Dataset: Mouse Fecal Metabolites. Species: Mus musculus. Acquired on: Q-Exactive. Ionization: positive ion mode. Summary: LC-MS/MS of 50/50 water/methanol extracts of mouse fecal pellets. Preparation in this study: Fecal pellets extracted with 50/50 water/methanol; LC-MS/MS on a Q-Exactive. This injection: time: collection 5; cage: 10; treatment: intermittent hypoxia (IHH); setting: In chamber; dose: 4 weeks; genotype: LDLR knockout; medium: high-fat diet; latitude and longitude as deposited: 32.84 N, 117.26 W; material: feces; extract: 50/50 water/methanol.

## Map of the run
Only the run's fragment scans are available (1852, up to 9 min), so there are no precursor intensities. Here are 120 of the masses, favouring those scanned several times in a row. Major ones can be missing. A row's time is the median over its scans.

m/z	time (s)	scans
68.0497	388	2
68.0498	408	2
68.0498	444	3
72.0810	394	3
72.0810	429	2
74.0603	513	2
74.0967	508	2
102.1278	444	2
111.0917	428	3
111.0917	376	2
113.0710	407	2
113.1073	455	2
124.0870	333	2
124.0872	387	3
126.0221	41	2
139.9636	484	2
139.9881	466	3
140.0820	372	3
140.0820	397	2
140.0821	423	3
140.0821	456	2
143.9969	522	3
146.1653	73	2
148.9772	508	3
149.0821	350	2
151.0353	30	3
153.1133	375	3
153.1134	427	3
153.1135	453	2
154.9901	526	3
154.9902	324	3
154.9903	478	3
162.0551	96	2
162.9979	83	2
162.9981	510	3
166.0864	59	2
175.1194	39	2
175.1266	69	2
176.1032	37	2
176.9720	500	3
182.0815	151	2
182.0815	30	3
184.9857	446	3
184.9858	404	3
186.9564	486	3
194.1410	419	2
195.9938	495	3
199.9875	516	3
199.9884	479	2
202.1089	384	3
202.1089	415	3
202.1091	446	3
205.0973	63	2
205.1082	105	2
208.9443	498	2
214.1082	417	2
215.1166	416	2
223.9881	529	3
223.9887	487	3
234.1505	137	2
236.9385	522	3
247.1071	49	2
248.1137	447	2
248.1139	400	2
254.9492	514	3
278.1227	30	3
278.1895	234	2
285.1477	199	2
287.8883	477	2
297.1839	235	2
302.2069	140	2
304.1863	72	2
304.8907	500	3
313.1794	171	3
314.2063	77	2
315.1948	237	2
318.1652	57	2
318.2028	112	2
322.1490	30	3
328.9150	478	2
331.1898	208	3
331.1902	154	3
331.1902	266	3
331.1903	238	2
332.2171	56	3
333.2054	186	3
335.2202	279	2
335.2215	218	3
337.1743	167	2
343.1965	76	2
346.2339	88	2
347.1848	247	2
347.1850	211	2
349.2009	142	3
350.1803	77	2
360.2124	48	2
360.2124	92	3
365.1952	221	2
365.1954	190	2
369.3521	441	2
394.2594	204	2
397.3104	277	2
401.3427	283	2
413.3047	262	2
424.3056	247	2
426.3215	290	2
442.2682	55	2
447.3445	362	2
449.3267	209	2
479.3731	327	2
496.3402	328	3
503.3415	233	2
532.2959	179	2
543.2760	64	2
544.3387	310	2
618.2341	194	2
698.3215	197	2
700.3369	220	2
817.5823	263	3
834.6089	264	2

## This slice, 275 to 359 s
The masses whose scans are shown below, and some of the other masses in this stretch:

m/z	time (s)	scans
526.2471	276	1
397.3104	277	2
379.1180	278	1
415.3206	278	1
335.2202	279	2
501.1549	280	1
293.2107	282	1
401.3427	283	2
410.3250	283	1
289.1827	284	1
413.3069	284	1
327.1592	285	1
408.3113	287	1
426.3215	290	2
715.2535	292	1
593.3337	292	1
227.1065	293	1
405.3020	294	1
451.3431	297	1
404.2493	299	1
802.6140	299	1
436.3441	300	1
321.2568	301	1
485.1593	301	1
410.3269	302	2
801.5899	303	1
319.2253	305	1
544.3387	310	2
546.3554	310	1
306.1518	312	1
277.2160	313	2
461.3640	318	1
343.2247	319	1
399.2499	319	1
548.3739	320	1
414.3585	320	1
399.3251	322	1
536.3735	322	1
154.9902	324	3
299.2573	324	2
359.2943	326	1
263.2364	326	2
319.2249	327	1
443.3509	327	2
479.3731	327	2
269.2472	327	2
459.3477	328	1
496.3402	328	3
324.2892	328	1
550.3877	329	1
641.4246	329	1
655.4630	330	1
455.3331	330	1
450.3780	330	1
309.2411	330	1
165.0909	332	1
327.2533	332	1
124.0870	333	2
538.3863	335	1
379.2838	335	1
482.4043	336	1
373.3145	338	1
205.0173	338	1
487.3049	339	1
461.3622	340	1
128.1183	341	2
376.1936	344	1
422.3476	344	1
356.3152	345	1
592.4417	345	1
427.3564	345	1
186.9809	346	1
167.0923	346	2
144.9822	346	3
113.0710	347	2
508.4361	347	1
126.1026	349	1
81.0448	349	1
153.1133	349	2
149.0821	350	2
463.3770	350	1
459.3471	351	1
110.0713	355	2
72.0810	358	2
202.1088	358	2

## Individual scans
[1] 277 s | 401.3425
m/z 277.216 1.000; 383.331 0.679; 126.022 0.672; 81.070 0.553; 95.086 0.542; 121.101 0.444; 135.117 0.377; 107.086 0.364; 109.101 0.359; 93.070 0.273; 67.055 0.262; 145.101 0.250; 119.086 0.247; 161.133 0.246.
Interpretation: The ion is C27H45O2+. Confidence 1.00.
Peaks: 383.331 C27H43O+; 277.216 C18H29O2+; 161.133 C12H17+; 145.101 C11H13+; 135.117 C10H15+; 121.101 C9H13+; 119.086 C9H11+; 109.101 C8H13+; 107.086 C8H11+; 95.086 C7H11+; 93.070 C7H9+; 81.070 C6H9+; 67.055 C5H7+

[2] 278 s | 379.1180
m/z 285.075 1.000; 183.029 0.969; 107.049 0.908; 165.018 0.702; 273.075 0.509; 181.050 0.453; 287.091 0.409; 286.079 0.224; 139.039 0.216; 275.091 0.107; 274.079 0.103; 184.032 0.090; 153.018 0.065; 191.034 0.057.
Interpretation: Ion C22H19O6+, likely [M+H]+ of C22H18O6; structure open. Confidence 0.96.
Candidates for C22H18O6 [M+H]+, with the chance of each: Phelligrin A, O=C1CC(c2ccc(O)cc2)Oc2cc(O)c(Cc3ccccc3O)c(O)c21, p=13%; O=C1CC(c2ccc(O)cc2)Oc2c(Cc3ccccc3O)c(O)cc(O)c21 (in silico), p=4%; other, p=83%
Peaks: 287.091 C16H15O5+; 285.075 C16H13O5+; 275.091 C15H15O5+; 273.075 C15H13O5+; 191.034 C10H7O4+; 183.029 C8H7O5+; 181.050 C9H9O4+; 165.018 C8H5O4+; 153.018 C7H5O4+; 139.039 C7H7O3+; 107.049 C7H7O+

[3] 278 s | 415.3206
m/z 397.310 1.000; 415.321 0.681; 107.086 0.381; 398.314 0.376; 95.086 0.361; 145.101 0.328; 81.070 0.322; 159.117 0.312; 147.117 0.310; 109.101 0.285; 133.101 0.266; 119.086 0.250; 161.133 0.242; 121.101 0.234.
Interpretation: The ion is C27H43O3+. Confidence 1.00.
Peaks: 415.321 C27H43O3+ (precursor); 397.310 C27H41O2+; 161.133 C12H17+; 159.117 C12H15+; 147.117 C11H15+; 145.101 C11H13+; 133.101 C10H13+; 121.101 C9H13+; 119.086 C9H11+; 109.101 C8H13+; 107.086 C8H11+; 95.086 C7H11+; 81.070 C6H9+

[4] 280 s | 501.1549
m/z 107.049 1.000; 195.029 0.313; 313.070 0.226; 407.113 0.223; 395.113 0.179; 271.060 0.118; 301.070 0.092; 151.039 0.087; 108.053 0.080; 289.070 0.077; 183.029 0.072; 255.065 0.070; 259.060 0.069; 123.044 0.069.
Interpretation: Ion C29H25O8+, likely [M+H]+ of C29H24O8; structure open. Confidence 0.97. Likely class: Diarylheptanoids.
Candidates for C29H24O8 [M+H]+, with the chance of each: gericudranin D, O=C1c2c(O)c(Cc3ccc(O)cc3)c(O)c(Cc3ccc(O)cc3)c2OC(c2ccc(O)cc2)C1O, p=13%; other, p=87%
Peaks: 407.113 C23H19O7+; 395.113 C22H19O7+; 313.070 C17H13O6+; 301.070 C16H13O6+; 289.070 C15H13O6+; 271.060 C15H11O5+; 259.060 C14H11O5+; 255.065 C15H11O4+; 195.029 C9H7O5+; 183.029 C8H7O5+; 151.039 C8H7O3+; 123.044 C7H7O2+; 107.049 C7H7O+

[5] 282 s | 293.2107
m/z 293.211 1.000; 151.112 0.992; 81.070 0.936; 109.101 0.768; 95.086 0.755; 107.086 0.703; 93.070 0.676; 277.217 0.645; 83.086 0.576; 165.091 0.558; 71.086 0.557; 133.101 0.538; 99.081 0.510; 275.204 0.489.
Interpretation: The ion is C18H29O3+. Confidence 1.00.
Peaks: 293.211 C18H29O3+ (precursor); 165.091 C10H13O2+; 151.112 C10H15O+; 133.101 C10H13+; 109.101 C8H13+; 107.086 C8H11+; 99.081 C6H11O+; 95.086 C7H11+; 93.070 C7H9+; 83.086 C6H11+; 81.070 C6H9+; 71.086 C5H11+

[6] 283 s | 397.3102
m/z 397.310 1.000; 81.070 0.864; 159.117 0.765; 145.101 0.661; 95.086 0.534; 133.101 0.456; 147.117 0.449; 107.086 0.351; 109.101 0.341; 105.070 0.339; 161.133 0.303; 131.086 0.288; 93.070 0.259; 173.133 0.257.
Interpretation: The ion is C27H41O2+. Confidence 1.00.
Peaks: 397.310 C27H41O2+ (precursor); 173.133 C13H17+; 161.133 C12H17+; 159.117 C12H15+; 147.117 C11H15+; 145.101 C11H13+; 133.101 C10H13+; 131.086 C10H11+; 109.101 C8H13+; 107.086 C8H11+; 105.070 C8H9+; 95.086 C7H11+; 93.070 C7H9+; 81.070 C6H9+

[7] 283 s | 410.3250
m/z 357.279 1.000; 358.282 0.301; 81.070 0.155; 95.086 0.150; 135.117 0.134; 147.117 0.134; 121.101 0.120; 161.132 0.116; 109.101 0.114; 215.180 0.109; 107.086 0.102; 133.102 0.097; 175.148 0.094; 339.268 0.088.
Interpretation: Level 2: ChenoDeoxyCholic acid | C24H40O4 | [M+NH4]+ | CC(CCC(=O)O)C1CCC2C3C(O)CC4CC(O)CCC4(C)C3CCC12C The spectrum does not separate it from Deoxycholic acid (CC(CCC(=O)O)C1CCC2C3CCC4CC(O)CCC4(C)C3CC(O)C12C).
Peaks: 357.279 C24H37O2+; 339.268 C24H35O+; 215.180 C16H23+; 175.148 C13H19+; 161.132 C12H17+; 147.117 C11H15+; 135.117 C10H15+; 133.102 C10H13+; 121.101 C9H13+; 109.101 C8H13+; 107.086 C8H11+; 95.086 C7H11+; 81.070 C6H9+

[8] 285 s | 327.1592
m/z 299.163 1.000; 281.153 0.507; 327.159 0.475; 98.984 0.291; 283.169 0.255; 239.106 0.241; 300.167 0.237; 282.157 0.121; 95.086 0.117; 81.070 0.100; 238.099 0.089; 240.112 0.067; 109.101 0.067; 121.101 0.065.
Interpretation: The ion is C20H23O4+. Confidence 1.00.
Peaks: 327.159 C20H23O4+ (precursor); 299.163 C19H23O3+; 283.169 C19H23O2+; 281.153 C19H21O2+; 239.106 C16H15O2+; 121.101 C9H13+; 109.101 C8H13+; 95.086 C7H11+; 81.070 C6H9+

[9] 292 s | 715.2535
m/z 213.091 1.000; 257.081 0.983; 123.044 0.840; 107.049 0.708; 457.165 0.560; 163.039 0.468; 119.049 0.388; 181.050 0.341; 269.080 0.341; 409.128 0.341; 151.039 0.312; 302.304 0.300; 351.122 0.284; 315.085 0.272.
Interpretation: Tentative composition C43H39O10+. Confidence 0.77.
Peaks: 457.165 C28H25O6+; 409.128 C23H21O7+; 351.122 C21H19O5+; 315.085 C17H15O6+; 269.080 C16H13O4+; 257.081 C15H13O4+; 213.091 C14H13O2+; 181.050 C9H9O4+; 163.039 C9H7O3+; 151.039 C8H7O3+; 123.044 C7H7O2+; 119.049 C8H7O+; 107.049 C7H7O+

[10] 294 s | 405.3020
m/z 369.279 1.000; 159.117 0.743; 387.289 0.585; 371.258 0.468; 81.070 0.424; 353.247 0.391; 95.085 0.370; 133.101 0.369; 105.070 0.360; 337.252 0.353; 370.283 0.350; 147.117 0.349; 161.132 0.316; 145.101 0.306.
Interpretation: C25H40O4, [M+H]+: COC(=O)CCC(C)C1CCC2C3CC(=O)C4CC(O)CCC4(C)C3CCC12C or an isomer (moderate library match).
Peaks: 387.289 C25H39O3+; 369.279 C25H37O2+; 337.252 C24H33O+; 161.132 C12H17+; 159.117 C12H15+; 147.117 C11H15+; 145.101 C11H13+; 133.101 C10H13+; 105.070 C8H9+; 95.085 C7H11+; 81.070 C6H9+

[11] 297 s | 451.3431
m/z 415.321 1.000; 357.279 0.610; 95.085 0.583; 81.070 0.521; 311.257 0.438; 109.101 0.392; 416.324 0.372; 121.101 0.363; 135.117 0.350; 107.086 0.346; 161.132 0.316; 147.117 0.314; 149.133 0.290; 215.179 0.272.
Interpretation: The ion is C27H47O5+. This ion alone may not settle the call. Confidence 0.94.
Peaks: 415.321 C27H43O3+; 357.279 C24H37O2+; 311.257 C19H35O3+; 215.179 C16H23+; 161.132 C12H17+; 149.133 C11H17+; 147.117 C11H15+; 135.117 C10H15+; 121.101 C9H13+; 109.101 C8H13+; 107.086 C8H11+; 95.085 C7H11+; 81.070 C6H9+

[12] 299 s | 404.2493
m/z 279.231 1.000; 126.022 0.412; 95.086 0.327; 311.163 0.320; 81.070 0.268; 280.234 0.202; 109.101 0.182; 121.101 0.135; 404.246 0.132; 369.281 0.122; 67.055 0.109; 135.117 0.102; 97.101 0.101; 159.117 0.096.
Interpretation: Fragments with one fitting formula: 159.117 C12H15+, 135.117 C10H15+, 121.101 C9H13+, 109.101 C8H13+, 97.101 C7H13+, 95.086 C7H11+, 81.070 C6H9+, 67.055 C5H7+. No formula scored well. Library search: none.

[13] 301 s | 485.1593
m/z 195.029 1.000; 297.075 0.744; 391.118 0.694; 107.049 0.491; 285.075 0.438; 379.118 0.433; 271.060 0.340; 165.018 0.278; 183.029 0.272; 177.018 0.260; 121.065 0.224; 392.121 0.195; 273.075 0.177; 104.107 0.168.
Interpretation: Ion C29H25O7+, likely [M+H]+ of C29H24O7; structure open. Confidence 0.98.
Peaks: 391.118 C23H19O6+; 379.118 C22H19O6+; 297.075 C17H13O5+; 285.075 C16H13O5+; 273.075 C15H13O5+; 271.060 C15H11O5+; 195.029 C9H7O5+; 183.029 C8H7O5+; 177.018 C9H5O4+; 165.018 C8H5O4+; 121.065 C8H9O+; 107.049 C7H7O+

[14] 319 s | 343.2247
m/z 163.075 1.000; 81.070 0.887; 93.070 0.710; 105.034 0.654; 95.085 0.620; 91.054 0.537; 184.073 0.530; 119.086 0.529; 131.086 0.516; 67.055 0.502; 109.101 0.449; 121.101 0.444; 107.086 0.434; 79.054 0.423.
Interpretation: Ion C20H32NaO3+; neutral C20H32O3, RDBE 5; structure open.
Peaks: 163.075 C10H11O2+; 131.086 C10H11+; 121.101 C9H13+; 119.086 C9H11+; 109.101 C8H13+; 107.086 C8H11+; 105.034 C7H5O+; 95.085 C7H11+; 93.070 C7H9+; 91.054 C7H7+; 81.070 C6H9+; 79.054 C6H7+; 67.055 C5H7+

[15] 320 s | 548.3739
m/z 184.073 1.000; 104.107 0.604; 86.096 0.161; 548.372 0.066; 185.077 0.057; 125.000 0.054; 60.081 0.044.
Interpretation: [M+H]+ of LPC 20:2, C28H54NO7P (rule-based lipid annotation).
Peaks: 548.372 C28H55NO7P+ (precursor); 184.073 C5H15NO4P+; 125.000 C2H6O4P+; 104.107 C5H14NO+; 86.096 C5H12N+; 60.081 C3H10N+

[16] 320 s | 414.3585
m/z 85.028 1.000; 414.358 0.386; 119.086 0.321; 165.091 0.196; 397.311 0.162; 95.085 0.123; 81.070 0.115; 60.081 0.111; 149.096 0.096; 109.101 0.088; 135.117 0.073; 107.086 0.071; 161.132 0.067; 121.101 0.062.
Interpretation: acylcarnitine; CAR 17:0; C24H47NO4; [M+H]+.
Peaks: 414.358 C24H48NO4+ (precursor); 165.091 C10H13O2+; 161.132 C12H17+; 149.096 C10H13O+; 135.117 C10H15+; 121.101 C9H13+; 119.086 C9H11+; 109.101 C8H13+; 107.086 C8H11+; 95.085 C7H11+; 85.028 C4H5O2+; 81.070 C6H9+; 60.081 C3H10N+

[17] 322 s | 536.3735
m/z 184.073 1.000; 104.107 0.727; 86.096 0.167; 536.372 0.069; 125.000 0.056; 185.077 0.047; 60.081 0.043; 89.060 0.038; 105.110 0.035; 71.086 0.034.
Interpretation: LPC 19:1, C27H54NO7P, [M+H]+; lysophosphatidylcholine by its class-specific fragments.
Peaks: 536.372 C27H55NO7P+ (precursor); 184.073 C5H15NO4P+; 125.000 C2H6O4P+; 104.107 C5H14NO+; 86.096 C5H12N+; 60.081 C3H10N+

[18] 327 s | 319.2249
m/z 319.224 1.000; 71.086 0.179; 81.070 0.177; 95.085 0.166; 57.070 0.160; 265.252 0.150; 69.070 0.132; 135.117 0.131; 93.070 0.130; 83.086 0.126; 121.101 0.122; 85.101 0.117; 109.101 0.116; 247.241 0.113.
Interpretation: The ion is C18H32NaO3+. This ion alone may not settle the call. Confidence 0.98.
Peaks: 319.224 C18H32NaO3+ (precursor); 135.117 C10H15+; 121.101 C9H13+; 109.101 C8H13+; 95.085 C7H11+; 93.070 C7H9+; 85.101 C6H13+; 83.086 C6H11+; 81.070 C6H9+; 71.086 C5H11+; 69.070 C5H9+; 57.070 C4H9+

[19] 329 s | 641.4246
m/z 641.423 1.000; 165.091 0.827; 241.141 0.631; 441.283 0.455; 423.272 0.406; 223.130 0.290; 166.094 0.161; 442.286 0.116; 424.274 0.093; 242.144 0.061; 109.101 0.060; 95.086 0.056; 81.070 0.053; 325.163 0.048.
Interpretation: Fragments with one fitting formula: 109.101 C8H13+, 95.086 C7H11+, 81.070 C6H9+. No formula scored well. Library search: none.

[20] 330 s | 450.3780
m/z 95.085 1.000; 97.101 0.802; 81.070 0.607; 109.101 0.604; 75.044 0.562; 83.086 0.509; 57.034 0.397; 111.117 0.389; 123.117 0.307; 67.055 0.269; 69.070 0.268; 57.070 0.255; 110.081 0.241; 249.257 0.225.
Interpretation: Ion C24H52NO6+, likely [M+NH4]+ of C24H48O6; structure open. Confidence 0.96.
Peaks: 123.117 C9H15+; 111.117 C8H15+; 109.101 C8H13+; 97.101 C7H13+; 95.085 C7H11+; 83.086 C6H11+; 81.070 C6H9+; 75.044 C3H7O2+; 69.070 C5H9+; 67.055 C5H7+; 57.070 C4H9+; 57.034 C3H5O+

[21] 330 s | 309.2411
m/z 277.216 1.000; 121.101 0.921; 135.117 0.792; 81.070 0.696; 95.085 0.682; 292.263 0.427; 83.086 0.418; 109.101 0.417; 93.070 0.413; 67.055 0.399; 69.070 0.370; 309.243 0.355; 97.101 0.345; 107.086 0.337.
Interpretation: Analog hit: FA 18:1;O methyl ester | [M+H-H2O]+ | delta +13.9793 | +O -H2. Ion formula C19H33O3+. Suggests CH2 oxidized to a carbonyl. The formula is firmer than the structure.
Peaks: 309.243 C19H33O3+ (precursor); 277.216 C18H29O2+; 135.117 C10H15+; 121.101 C9H13+; 109.101 C8H13+; 107.086 C8H11+; 97.101 C7H13+; 95.085 C7H11+; 93.070 C7H9+; 83.086 C6H11+; 81.070 C6H9+; 69.070 C5H9+; 67.055 C5H7+

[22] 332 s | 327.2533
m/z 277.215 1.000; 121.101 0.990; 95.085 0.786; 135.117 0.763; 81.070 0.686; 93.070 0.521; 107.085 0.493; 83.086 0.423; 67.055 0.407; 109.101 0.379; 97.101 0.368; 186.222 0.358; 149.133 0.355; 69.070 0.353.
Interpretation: The ion is C19H35O4+. Confidence 1.00.
Peaks: 277.215 C18H29O2+; 149.133 C11H17+; 135.117 C10H15+; 121.101 C9H13+; 109.101 C8H13+; 107.085 C8H11+; 97.101 C7H13+; 95.085 C7H11+; 93.070 C7H9+; 83.086 C6H11+; 81.070 C6H9+; 69.070 C5H9+; 67.055 C5H7+

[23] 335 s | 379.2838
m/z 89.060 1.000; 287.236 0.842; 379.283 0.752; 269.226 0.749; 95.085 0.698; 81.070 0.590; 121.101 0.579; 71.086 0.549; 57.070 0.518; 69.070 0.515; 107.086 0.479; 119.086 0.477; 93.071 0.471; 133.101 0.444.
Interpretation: Level 4: C23H38O4 | [M+H]+.
Peaks: 379.283 C23H39O4+ (precursor); 287.236 C20H31O+; 269.226 C20H29+; 133.101 C10H13+; 121.101 C9H13+; 119.086 C9H11+; 107.086 C8H11+; 95.085 C7H11+; 93.071 C7H9+; 81.070 C6H9+; 71.086 C5H11+; 69.070 C5H9+; 57.070 C4H9+

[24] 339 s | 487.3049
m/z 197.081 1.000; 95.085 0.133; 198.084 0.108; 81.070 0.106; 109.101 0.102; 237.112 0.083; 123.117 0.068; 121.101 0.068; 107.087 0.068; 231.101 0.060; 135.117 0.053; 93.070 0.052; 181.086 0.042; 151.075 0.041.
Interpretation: The ion is C29H43O6+. Confidence 1.00.
Peaks: 237.112 C13H17O4+; 231.101 C14H15O3+; 197.081 C10H13O4+; 181.086 C10H13O3+; 151.075 C9H11O2+; 135.117 C10H15+; 123.117 C9H15+; 121.101 C9H13+; 109.101 C8H13+; 107.087 C8H11+; 95.085 C7H11+; 93.070 C7H9+; 81.070 C6H9+

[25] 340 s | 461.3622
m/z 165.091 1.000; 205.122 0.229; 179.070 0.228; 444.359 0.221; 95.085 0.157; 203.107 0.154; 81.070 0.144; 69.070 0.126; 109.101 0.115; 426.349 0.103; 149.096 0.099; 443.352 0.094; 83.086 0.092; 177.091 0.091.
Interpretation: The ion is C29H49O4+. Confidence 1.00.
Peaks: 444.359 C29H48O3+•; 443.352 C29H47O3+; 426.349 C29H46O2+•; 205.122 C13H17O2+; 203.107 C13H15O2+; 179.070 C10H11O3+; 177.091 C11H13O2+; 165.091 C10H13O2+; 149.096 C10H13O+; 109.101 C8H13+; 95.085 C7H11+; 83.086 C6H11+; 81.070 C6H9+; 69.070 C5H9+

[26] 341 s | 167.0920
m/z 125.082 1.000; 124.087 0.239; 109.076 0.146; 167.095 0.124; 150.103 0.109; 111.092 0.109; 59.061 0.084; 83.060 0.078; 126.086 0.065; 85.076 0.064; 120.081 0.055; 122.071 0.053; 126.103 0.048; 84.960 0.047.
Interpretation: Ion C7H11N4O+, likely [M+H]+ of C7H10N4O; structure open. Confidence 0.92. Likely class: Organonitrogen compounds.
Candidates for C7H10N4O [M+H]+, with the chance of each: CC(=O)Nc1nc(C)nc(C)n1 (in silico), p=6%; CC(=O)Nc1nnc(C)c(C)n1 (in silico), p=5%; N-[6-(methylamino)pyrimidin-4-yl]acetamide, CNc1cc(NC(C)=O)ncn1, p=4%; other, p=85%
Peaks: 125.082 C5H9N4+; 124.087 C6H10N3+; 122.071 C6H8N3+; 111.092 C6H11N2+; 109.076 C6H9N2+; 85.076 C4H9N2+; 83.060 C4H7N2+; 59.061 C2H7N2+

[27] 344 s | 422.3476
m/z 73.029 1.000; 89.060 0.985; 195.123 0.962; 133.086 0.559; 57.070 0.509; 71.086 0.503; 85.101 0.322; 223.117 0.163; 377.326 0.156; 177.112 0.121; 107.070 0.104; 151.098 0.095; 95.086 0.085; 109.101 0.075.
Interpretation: Ion C22H48NO6+, likely [M+NH4]+ of C22H44O6; structure open. Confidence 0.93.
Candidates for C22H44O6 [M+NH4]+, with the chance of each: CCCCCCCCCCCCCOCCOCCOCCOCCOC=O (in silico), p=20%; other, p=80%
Peaks: 377.326 C21H45O5+; 223.117 C9H19O6+; 195.123 C8H19O5+; 109.101 C8H13+; 107.070 C4H11O3+; 95.086 C7H11+; 85.101 C6H13+; 73.029 C3H5O2+; 71.086 C5H11+; 57.070 C4H9+

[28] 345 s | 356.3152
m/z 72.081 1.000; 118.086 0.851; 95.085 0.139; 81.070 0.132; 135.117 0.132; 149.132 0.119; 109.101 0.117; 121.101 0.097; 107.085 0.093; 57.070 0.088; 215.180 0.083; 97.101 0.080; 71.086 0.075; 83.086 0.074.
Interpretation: Ion C21H42NO3+, likely [M+H]+ of C21H41NO3; structure open. Confidence 0.99.
Candidates for C21H41NO3 [M+H]+, with the chance of each: N-Palmitoyl valine, CCCCCCCCCCCCCCCC(=O)NC(C(=O)O)C(C)C, p=20%; 2-(hexadecanoylamino)pentanoic acid, CCCCCCCCCCCCCCCC(=O)NC(CCC)C(=O)O, p=3%; other, p=77%
Peaks: 149.132 C11H17+; 135.117 C10H15+; 121.101 C9H13+; 118.086 C5H12NO2+; 109.101 C8H13+; 107.085 C8H11+; 97.101 C7H13+; 95.085 C7H11+; 83.086 C6H11+; 81.070 C6H9+; 72.081 C4H10N+; 71.086 C5H11+; 57.070 C4H9+

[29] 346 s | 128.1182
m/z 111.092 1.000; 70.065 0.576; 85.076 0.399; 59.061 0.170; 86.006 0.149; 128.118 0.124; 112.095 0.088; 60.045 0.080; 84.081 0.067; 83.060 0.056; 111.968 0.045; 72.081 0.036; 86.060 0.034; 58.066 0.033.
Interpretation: The ion is C6H14N3+. Confidence 1.00.
Candidates for C6H13N3 [M+H]+, with the chance of each: 2-(2-methyl-4,5-dihydroimidazol-1-yl)ethanamine, CC1=NCCN1CCN, p=10%; other, p=90%
Peaks: 128.118 C6H14N3+ (precursor); 111.092 C6H11N2+; 85.076 C4H9N2+; 84.081 C5H10N+; 83.060 C4H7N2+; 70.065 C4H8N+; 59.061 C2H7N2+

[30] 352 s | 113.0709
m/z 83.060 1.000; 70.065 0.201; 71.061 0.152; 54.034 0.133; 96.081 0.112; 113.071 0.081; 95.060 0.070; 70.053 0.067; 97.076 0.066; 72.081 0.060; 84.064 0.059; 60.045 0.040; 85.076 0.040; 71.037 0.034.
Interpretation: Ion C5H9N2O+, likely [M+H]+ of C5H8N2O; structure open. Confidence 0.78.
Peaks: 113.071 C5H9N2O+ (precursor); 95.060 C5H7N2+; 85.076 C4H9N2+; 83.060 C4H7N2+; 71.061 C3H7N2+; 70.065 C4H8N+; 60.045 C2H6NO+; 54.034 C3H4N+

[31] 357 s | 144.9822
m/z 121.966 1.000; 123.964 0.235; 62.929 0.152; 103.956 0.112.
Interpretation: Reads as inorganic or metal-containing ion. Confidence 0.80.

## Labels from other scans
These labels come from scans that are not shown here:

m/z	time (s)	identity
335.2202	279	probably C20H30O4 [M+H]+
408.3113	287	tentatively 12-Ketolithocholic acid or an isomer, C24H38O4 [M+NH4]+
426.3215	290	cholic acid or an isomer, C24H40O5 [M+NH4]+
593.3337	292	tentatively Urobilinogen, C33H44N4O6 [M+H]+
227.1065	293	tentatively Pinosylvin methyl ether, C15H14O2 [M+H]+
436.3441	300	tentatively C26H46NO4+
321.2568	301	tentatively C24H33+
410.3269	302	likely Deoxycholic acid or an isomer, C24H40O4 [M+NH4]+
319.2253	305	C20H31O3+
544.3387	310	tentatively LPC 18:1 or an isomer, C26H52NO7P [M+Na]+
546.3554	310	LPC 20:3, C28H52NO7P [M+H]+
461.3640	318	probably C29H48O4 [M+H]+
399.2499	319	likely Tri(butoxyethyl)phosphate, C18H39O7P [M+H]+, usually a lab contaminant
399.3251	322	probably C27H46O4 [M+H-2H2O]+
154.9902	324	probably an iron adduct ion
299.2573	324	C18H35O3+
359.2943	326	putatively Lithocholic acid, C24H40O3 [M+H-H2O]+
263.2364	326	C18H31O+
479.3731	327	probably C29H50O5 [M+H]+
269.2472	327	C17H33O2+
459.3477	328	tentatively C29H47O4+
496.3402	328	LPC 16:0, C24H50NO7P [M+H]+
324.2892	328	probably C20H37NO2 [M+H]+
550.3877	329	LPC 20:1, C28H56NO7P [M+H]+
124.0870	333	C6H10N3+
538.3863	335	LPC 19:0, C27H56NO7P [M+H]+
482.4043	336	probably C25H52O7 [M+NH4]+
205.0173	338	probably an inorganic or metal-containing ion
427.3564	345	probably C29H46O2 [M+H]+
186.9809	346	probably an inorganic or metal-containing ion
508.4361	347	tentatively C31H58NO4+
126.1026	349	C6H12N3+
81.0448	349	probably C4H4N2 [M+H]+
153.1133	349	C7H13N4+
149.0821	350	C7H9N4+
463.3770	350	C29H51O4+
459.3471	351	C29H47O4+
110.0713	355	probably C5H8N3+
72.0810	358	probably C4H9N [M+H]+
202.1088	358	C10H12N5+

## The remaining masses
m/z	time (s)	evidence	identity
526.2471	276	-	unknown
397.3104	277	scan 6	C27H41O2+
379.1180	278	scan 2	probably C22H18O6 [M+H]+
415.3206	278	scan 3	C27H43O3+
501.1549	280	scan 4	probably C29H24O8 [M+H]+
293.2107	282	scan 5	C18H29O3+
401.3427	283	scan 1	C27H45O2+
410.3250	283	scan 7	putatively ChenoDeoxyCholic acid or an isomer, C24H40O4 [M+NH4]+
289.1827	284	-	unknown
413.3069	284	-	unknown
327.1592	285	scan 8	C20H23O4+
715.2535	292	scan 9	tentatively C43H39O10+
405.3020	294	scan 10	tentatively COC(=O)CCC(C)C1CCC2C3CC(=O)C4CC(O)CCC4(C)C3CCC12C or an isomer, C25H40O4 [M+H]+
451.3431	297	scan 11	probably C27H47O5+
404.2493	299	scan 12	unknown
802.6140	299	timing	probably [2M+NH4]+ of the molecule that gives 410.3269 (likely Deoxycholic acid or an isomer)
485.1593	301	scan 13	probably C29H24O7 [M+H]+
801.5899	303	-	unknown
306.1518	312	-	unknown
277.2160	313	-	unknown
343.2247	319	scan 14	C20H32NaO3+
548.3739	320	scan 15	LPC 20:2, C28H54NO7P [M+H]+
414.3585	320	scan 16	CAR 17:0, C24H47NO4 [M+H]+
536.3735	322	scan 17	LPC 19:1, C27H54NO7P [M+H]+
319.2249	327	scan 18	probably C18H32NaO3+
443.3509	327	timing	probably [M+H-2H2O]+ of the molecule that gives 479.3731 (C29H50O5)
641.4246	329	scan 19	unknown
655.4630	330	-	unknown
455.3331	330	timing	probably [M+Na]+ of the molecule that gives 450.3780 (C24H48O6)
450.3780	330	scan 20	probably C24H48O6 [M+NH4]+
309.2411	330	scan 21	C19H33O3+
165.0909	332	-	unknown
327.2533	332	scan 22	C19H35O4+
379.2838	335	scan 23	probably C23H38O4 [M+H]+
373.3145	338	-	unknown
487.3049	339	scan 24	C29H43O6+
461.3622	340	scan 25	C29H49O4+
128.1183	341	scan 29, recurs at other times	C6H14N3+ (perhaps background, or a peak's tail)
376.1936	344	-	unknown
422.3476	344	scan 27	probably C22H44O6 [M+NH4]+
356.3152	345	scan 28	probably C21H41NO3 [M+H]+
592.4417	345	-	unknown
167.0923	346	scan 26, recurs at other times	probably C7H10N4O [M+H]+ (perhaps background, or a peak's tail)
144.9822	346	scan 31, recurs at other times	probably an inorganic or metal-containing ion (perhaps background, or a peak's tail)
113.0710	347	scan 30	probably C5H8N2O [M+H]+

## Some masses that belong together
- At 302 s, 2 masses probably come from one molecule, likely Deoxycholic acid or an isomer (C24H40O4): 410.3269 [M+NH4]+ and 802.6140 [2M+NH4]+.
- At 327 s, 2 masses probably come from one molecule, C29H50O5: 479.3731 [M+H]+ and 443.3509 [M+H-2H2O]+.
- At 330 s, 2 masses probably come from one molecule, C24H48O6: 450.3780 [M+NH4]+ and 455.3331 [M+Na]+.